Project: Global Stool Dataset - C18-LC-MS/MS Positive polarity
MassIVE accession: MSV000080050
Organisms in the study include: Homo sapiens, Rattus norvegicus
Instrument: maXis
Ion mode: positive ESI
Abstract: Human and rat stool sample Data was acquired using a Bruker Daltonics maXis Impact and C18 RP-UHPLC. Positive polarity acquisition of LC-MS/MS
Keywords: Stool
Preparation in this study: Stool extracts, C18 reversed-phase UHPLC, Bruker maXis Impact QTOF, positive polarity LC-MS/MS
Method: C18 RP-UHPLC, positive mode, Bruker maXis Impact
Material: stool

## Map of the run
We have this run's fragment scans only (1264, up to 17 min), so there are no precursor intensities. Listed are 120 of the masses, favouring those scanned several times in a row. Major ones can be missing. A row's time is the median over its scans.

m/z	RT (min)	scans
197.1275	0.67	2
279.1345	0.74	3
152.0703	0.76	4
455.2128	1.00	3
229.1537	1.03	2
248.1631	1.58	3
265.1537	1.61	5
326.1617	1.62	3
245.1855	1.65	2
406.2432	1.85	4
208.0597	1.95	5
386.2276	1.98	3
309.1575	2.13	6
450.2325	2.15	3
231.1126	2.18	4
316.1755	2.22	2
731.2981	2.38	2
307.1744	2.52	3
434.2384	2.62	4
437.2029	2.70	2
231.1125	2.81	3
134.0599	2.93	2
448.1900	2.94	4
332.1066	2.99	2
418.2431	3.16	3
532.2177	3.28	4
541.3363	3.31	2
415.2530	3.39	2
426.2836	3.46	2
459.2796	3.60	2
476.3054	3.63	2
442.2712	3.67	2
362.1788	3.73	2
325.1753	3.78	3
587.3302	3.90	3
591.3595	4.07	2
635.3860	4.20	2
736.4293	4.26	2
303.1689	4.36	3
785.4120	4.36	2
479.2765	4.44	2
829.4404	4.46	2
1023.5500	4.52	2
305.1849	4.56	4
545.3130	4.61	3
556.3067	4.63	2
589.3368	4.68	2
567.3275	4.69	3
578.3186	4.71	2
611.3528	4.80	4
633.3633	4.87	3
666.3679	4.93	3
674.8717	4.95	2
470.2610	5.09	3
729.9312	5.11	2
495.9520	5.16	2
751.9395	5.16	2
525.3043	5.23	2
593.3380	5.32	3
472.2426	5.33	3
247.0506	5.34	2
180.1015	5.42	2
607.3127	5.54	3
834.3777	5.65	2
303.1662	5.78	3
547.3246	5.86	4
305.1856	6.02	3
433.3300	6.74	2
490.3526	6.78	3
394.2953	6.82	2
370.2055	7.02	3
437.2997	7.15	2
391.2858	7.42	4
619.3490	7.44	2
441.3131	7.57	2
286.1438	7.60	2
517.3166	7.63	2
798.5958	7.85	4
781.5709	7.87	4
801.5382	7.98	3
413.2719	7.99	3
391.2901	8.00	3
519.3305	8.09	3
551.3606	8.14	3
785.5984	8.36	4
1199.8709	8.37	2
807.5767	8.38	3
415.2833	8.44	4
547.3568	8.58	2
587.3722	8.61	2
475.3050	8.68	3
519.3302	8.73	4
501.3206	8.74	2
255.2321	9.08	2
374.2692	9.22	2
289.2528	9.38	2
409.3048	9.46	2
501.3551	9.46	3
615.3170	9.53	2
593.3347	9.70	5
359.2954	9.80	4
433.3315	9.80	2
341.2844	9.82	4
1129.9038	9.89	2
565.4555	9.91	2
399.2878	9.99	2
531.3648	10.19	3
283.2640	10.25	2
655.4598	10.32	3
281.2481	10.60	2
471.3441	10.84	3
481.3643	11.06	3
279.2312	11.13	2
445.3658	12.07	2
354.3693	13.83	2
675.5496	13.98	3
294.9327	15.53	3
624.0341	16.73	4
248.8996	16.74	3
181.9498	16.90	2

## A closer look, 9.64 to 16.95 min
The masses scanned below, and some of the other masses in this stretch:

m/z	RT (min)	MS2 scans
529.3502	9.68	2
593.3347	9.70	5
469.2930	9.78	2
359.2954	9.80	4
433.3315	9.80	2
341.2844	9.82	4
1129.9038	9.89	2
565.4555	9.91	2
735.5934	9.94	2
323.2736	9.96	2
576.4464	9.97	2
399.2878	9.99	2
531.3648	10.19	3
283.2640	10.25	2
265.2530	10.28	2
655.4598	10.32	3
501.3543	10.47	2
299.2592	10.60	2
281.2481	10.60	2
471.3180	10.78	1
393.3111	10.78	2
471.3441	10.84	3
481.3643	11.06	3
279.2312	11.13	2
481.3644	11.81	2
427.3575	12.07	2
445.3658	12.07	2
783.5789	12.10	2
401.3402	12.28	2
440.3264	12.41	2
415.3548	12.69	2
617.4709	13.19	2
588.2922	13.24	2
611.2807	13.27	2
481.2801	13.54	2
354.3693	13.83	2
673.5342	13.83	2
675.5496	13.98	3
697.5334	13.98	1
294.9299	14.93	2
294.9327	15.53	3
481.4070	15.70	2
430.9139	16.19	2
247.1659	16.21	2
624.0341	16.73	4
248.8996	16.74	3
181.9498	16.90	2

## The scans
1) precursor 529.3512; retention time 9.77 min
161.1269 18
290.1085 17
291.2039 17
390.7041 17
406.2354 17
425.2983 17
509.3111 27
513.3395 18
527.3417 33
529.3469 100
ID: Tentative composition C30H50NaO6+. This spectrum alone may not be enough to confirm it. Some main peaks are unassigned, so the spectrum may be mixed.

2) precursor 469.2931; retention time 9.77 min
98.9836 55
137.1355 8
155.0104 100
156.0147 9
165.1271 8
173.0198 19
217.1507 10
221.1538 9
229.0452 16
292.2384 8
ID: Tentative composition C22H46O8P+.
Peak assignments: 229.0452: C6H14O7P+; 221.1538: C14H21O2+; 173.0198: C3H10O6P+; 165.1271: C11H17O+; 155.0104: C3H8O5P+; 98.9836: H4O4P+

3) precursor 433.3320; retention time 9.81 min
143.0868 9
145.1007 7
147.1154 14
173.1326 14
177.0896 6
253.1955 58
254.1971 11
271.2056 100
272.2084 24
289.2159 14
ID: Tentatively Gitogenin, CC1CCC2(OC1)OC1CC3C4CCC5CC(O)C(O)CC5(C)C4CCC3(C)C1C2C or a related isomer (C27H44O4, [M+H]+).
Possible structures for C27H44O4 [M+H]+ (probability): 39% Gitogenin, CC1CCC2(OC1)OC1CC3C4CCC5CC(O)C(O)CC5(C)C4CCC3(C)C1C2C; 7% Rockogenin, CC1CCC2(OC1)OC1CC3C4CCC5CC(O)CCC5(C)C4CC(O)C3(C)C1C2C; 5% Chlorogenin, CC1CCC2(OC1)OC1CC3C4CC(O)C5CC(O)CCC5(C)C4CCC3(C)C1C2C; 4% 5beta-spirostan-1beta,3alpha-diol, CC1CCC2(OC1)OC1CC3C4CCC5CC(O)CC(O)C5(C)C4CCC3(C)C1C2C; 45% none of these
Peak assignments: 289.2159: C19H29O2+ loss of C8H16O2; 271.2056: C19H27O+ loss of C8H18O3; 177.0896: C11H13O2+; 173.1326: C13H17+; 147.1154: C11H15+; 145.1007: C11H13+

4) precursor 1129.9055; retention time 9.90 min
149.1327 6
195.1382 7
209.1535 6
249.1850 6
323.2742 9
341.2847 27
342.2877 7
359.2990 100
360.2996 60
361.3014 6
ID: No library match. No formula scored well. Small ions: 149.1327 C11H17+.

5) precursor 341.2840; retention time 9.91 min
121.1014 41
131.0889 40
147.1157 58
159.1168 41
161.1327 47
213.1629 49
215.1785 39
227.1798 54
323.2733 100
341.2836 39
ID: Ion formula C24H37O+; adduct and structure open. Likely class: Steroids and steroid derivatives.
Peak assignments: 341.2836: C24H37O+ (precursor); 323.2733: C24H35+ loss of H2O; 227.1798: C17H23+ loss of C7H14O; 215.1785: C16H23+ loss of C8H14O; 213.1629: C16H21+ loss of C8H16O; 161.1327: C12H17+ loss of C12H20O; 159.1168: C12H15+ loss of C12H22O; 147.1157: C11H15+ loss of C13H22O; 121.1014: C9H13+

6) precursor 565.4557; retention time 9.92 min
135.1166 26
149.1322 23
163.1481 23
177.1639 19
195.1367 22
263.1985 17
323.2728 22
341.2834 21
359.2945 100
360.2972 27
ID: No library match. No formula scored well. Small ions: 163.1481 C12H19+, 149.1322 C11H17+, 135.1166 C10H15+.

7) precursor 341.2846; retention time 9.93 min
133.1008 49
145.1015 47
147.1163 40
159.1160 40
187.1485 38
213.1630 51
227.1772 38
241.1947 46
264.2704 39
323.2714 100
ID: Likely formula C24H40O3 ([M+H-2H2O]+, ion C24H37O+). Likely class: Steroids and steroid derivatives.
Peak assignments: 323.2714: C24H35+ loss of H2O; 241.1947: C18H25+ loss of C6H12O; 213.1630: C16H21+ loss of C8H16O; 187.1485: C14H19+ loss of C10H18O; 159.1160: C12H15+ loss of C12H22O; 147.1163: C11H15+ loss of C13H22O; 145.1015: C11H13+ loss of C13H24O; 133.1008: C10H13+

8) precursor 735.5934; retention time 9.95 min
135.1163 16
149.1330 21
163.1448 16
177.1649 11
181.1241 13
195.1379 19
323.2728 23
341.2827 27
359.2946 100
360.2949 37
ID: Tentatively CC(CCC(=O)OC1CCC2(C)C(CCC3C2CCC2(C)C(C(C)CCC(=O)O)CCC32)C1)C1CCC2C3CCC4CC(O)CCC4(C)C3CCC12C or a related isomer (C48H78O5, [M+H]+).
Possible structures for C48H78O5 [M+H]+ (probability): 25% CC(CCC(=O)OC1CCC2(C)C(CCC3C2CCC2(C)C(C(C)CCC(=O)O)CCC32)C1)C1CCC2C3CCC4CC(O)CCC4(C)C3CCC12C; 4% CC(CCC(=O)OC(=O)CCC(C)C1CCC2C3CCC4CC(O)CCC4(C)C3CCC12C)C1CCC2C3CCC4CC(O)CCC4(C)C3CCC12C; 71% none of these
Peak assignments: 359.2946: C24H39O2+; 341.2827: C24H37O+; 323.2728: C24H35+; 195.1379: C12H19O2+; 177.1649: C13H21+; 149.1330: C11H17+; 135.1163: C10H15+

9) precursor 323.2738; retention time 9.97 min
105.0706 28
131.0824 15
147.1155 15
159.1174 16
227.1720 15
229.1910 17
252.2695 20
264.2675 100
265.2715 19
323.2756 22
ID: Tentative composition C24H35+. A better scan would help confirm this. Some main peaks are unassigned, so the spectrum may be mixed.

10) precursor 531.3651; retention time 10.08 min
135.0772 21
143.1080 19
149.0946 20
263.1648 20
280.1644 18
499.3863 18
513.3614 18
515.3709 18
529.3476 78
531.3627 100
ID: Tentative composition C30H52NaO6+.

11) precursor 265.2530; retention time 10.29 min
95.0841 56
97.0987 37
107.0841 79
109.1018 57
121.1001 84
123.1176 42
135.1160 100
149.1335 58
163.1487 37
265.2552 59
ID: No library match. Candidate ion formulas, none certain: C18H33O+ 0.92. Under C18H33O+: assigned product ions: 163.1487 C12H19+, 149.1335 C11H17+, 135.1160 C10H15+, 123.1176 C9H15+, 121.1001 C9H13+, 109.1018 C8H13+, 107.0841 C8H11+, 95.0841 C7H11+.

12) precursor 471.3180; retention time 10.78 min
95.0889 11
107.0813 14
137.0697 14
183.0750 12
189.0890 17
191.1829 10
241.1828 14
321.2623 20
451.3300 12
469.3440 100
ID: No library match. No formula scored well.

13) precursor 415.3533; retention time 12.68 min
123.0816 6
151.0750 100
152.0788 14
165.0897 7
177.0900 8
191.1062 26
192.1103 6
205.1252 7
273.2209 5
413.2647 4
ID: Tentative composition C28H47O2+. Likely class: Prenol lipids.
Possible structures for C28H46O2 [M+H]+ (probability): 28% CC(C)=CCCC(C)CCCC(C)CCCC1(C)CCc2cc(O)c(C)c(C)c2O1; 13% CC(C)=CCCC(C)CCCC(C)CCCC1(C)CCc2c(C)c(O)cc(C)c2O1; 59% none of these
Peak assignments: 273.2209: C19H29O+ loss of C9H18O; 191.1062: C12H15O2+; 177.0900: C11H13O2+; 165.0897: C10H13O2+; 151.0750: C9H11O2+

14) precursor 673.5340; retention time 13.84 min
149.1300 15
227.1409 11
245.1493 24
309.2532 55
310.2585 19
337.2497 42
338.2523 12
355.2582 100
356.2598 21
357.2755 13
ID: Tentative composition C42H73O6+. A better scan would help confirm this. Some main peaks are unassigned, so the spectrum may be mixed.

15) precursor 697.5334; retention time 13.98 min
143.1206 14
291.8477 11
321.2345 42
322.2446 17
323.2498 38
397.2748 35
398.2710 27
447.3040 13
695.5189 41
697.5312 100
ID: Tentative composition C42H74NaO6+. Another ion of the same compound would help confirm this.

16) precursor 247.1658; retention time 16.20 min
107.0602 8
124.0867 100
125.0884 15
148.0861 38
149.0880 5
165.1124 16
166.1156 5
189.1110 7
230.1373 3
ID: Tentative composition C12H19N6+.
Peak assignments: 165.1124: C8H13N4+ loss of C4H6N2; 148.0861: C8H10N3+ loss of C4H9N3; 124.0867: C6H10N3+ loss of C6H9N3; 107.0602: C6H7N2+ loss of C6H12N4

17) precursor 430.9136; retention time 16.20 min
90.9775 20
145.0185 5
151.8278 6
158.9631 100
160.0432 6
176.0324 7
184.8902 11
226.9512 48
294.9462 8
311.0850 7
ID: Reads as salt cluster ion. A better scan would help confirm this.

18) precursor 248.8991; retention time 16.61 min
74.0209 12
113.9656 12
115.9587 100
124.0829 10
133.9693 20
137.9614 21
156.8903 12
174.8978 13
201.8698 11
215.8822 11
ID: Reads as inorganic or metal-containing ion. A better scan would help confirm this.

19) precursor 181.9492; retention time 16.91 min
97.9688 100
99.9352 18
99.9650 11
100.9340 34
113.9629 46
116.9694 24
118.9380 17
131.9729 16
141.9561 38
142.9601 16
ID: Reads as inorganic or metal-containing ion. A better scan would help confirm this.

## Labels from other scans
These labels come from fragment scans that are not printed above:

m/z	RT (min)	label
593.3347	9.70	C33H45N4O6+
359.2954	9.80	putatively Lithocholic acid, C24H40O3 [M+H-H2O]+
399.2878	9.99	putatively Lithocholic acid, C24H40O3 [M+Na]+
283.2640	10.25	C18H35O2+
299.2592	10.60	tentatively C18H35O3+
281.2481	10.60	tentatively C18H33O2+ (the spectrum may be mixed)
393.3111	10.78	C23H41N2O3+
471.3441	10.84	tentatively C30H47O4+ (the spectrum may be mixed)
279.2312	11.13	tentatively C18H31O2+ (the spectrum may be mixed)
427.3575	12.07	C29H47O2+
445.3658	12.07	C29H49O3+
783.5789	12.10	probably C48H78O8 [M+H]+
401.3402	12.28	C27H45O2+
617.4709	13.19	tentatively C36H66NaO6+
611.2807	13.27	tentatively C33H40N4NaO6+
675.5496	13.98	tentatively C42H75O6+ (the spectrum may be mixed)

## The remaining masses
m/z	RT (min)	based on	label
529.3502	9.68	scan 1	tentatively C30H50NaO6+ (the spectrum may be mixed)
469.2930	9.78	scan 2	tentatively C22H46O8P+
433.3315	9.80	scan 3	tentatively Gitogenin or an isomer, C27H44O4 [M+H]+
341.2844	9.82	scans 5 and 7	probably C24H40O3 [M+H-2H2O]+
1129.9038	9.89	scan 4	not assigned
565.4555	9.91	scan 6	not assigned
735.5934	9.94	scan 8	tentatively CC(CCC(=O)OC1CCC2(C)C(CCC3C2CCC2(C)C(C(C)CCC(=O)O)CCC32)C1)C1CCC2C3CCC4CC(O)CCC4(C)C3CCC12C or an isomer, C48H78O5 [M+H]+
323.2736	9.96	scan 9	tentatively C24H35+ (the spectrum may be mixed)
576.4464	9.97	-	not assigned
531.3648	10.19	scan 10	tentatively C30H52NaO6+
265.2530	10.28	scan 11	not assigned
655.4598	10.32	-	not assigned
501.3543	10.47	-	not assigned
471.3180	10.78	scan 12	not assigned
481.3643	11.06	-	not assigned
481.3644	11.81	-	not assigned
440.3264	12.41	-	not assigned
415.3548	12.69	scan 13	tentatively C28H47O2+
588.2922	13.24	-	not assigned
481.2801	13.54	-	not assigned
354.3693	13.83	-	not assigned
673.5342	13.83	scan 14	tentatively C42H73O6+ (the spectrum may be mixed)
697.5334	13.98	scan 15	tentatively C42H74NaO6+
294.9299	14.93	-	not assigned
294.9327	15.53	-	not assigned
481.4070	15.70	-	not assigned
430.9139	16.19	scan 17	probably a salt cluster ion
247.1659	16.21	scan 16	tentatively C12H19N6+
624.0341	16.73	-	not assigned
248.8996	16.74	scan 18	probably an inorganic or metal-containing ion
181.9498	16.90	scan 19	probably an inorganic or metal-containing ion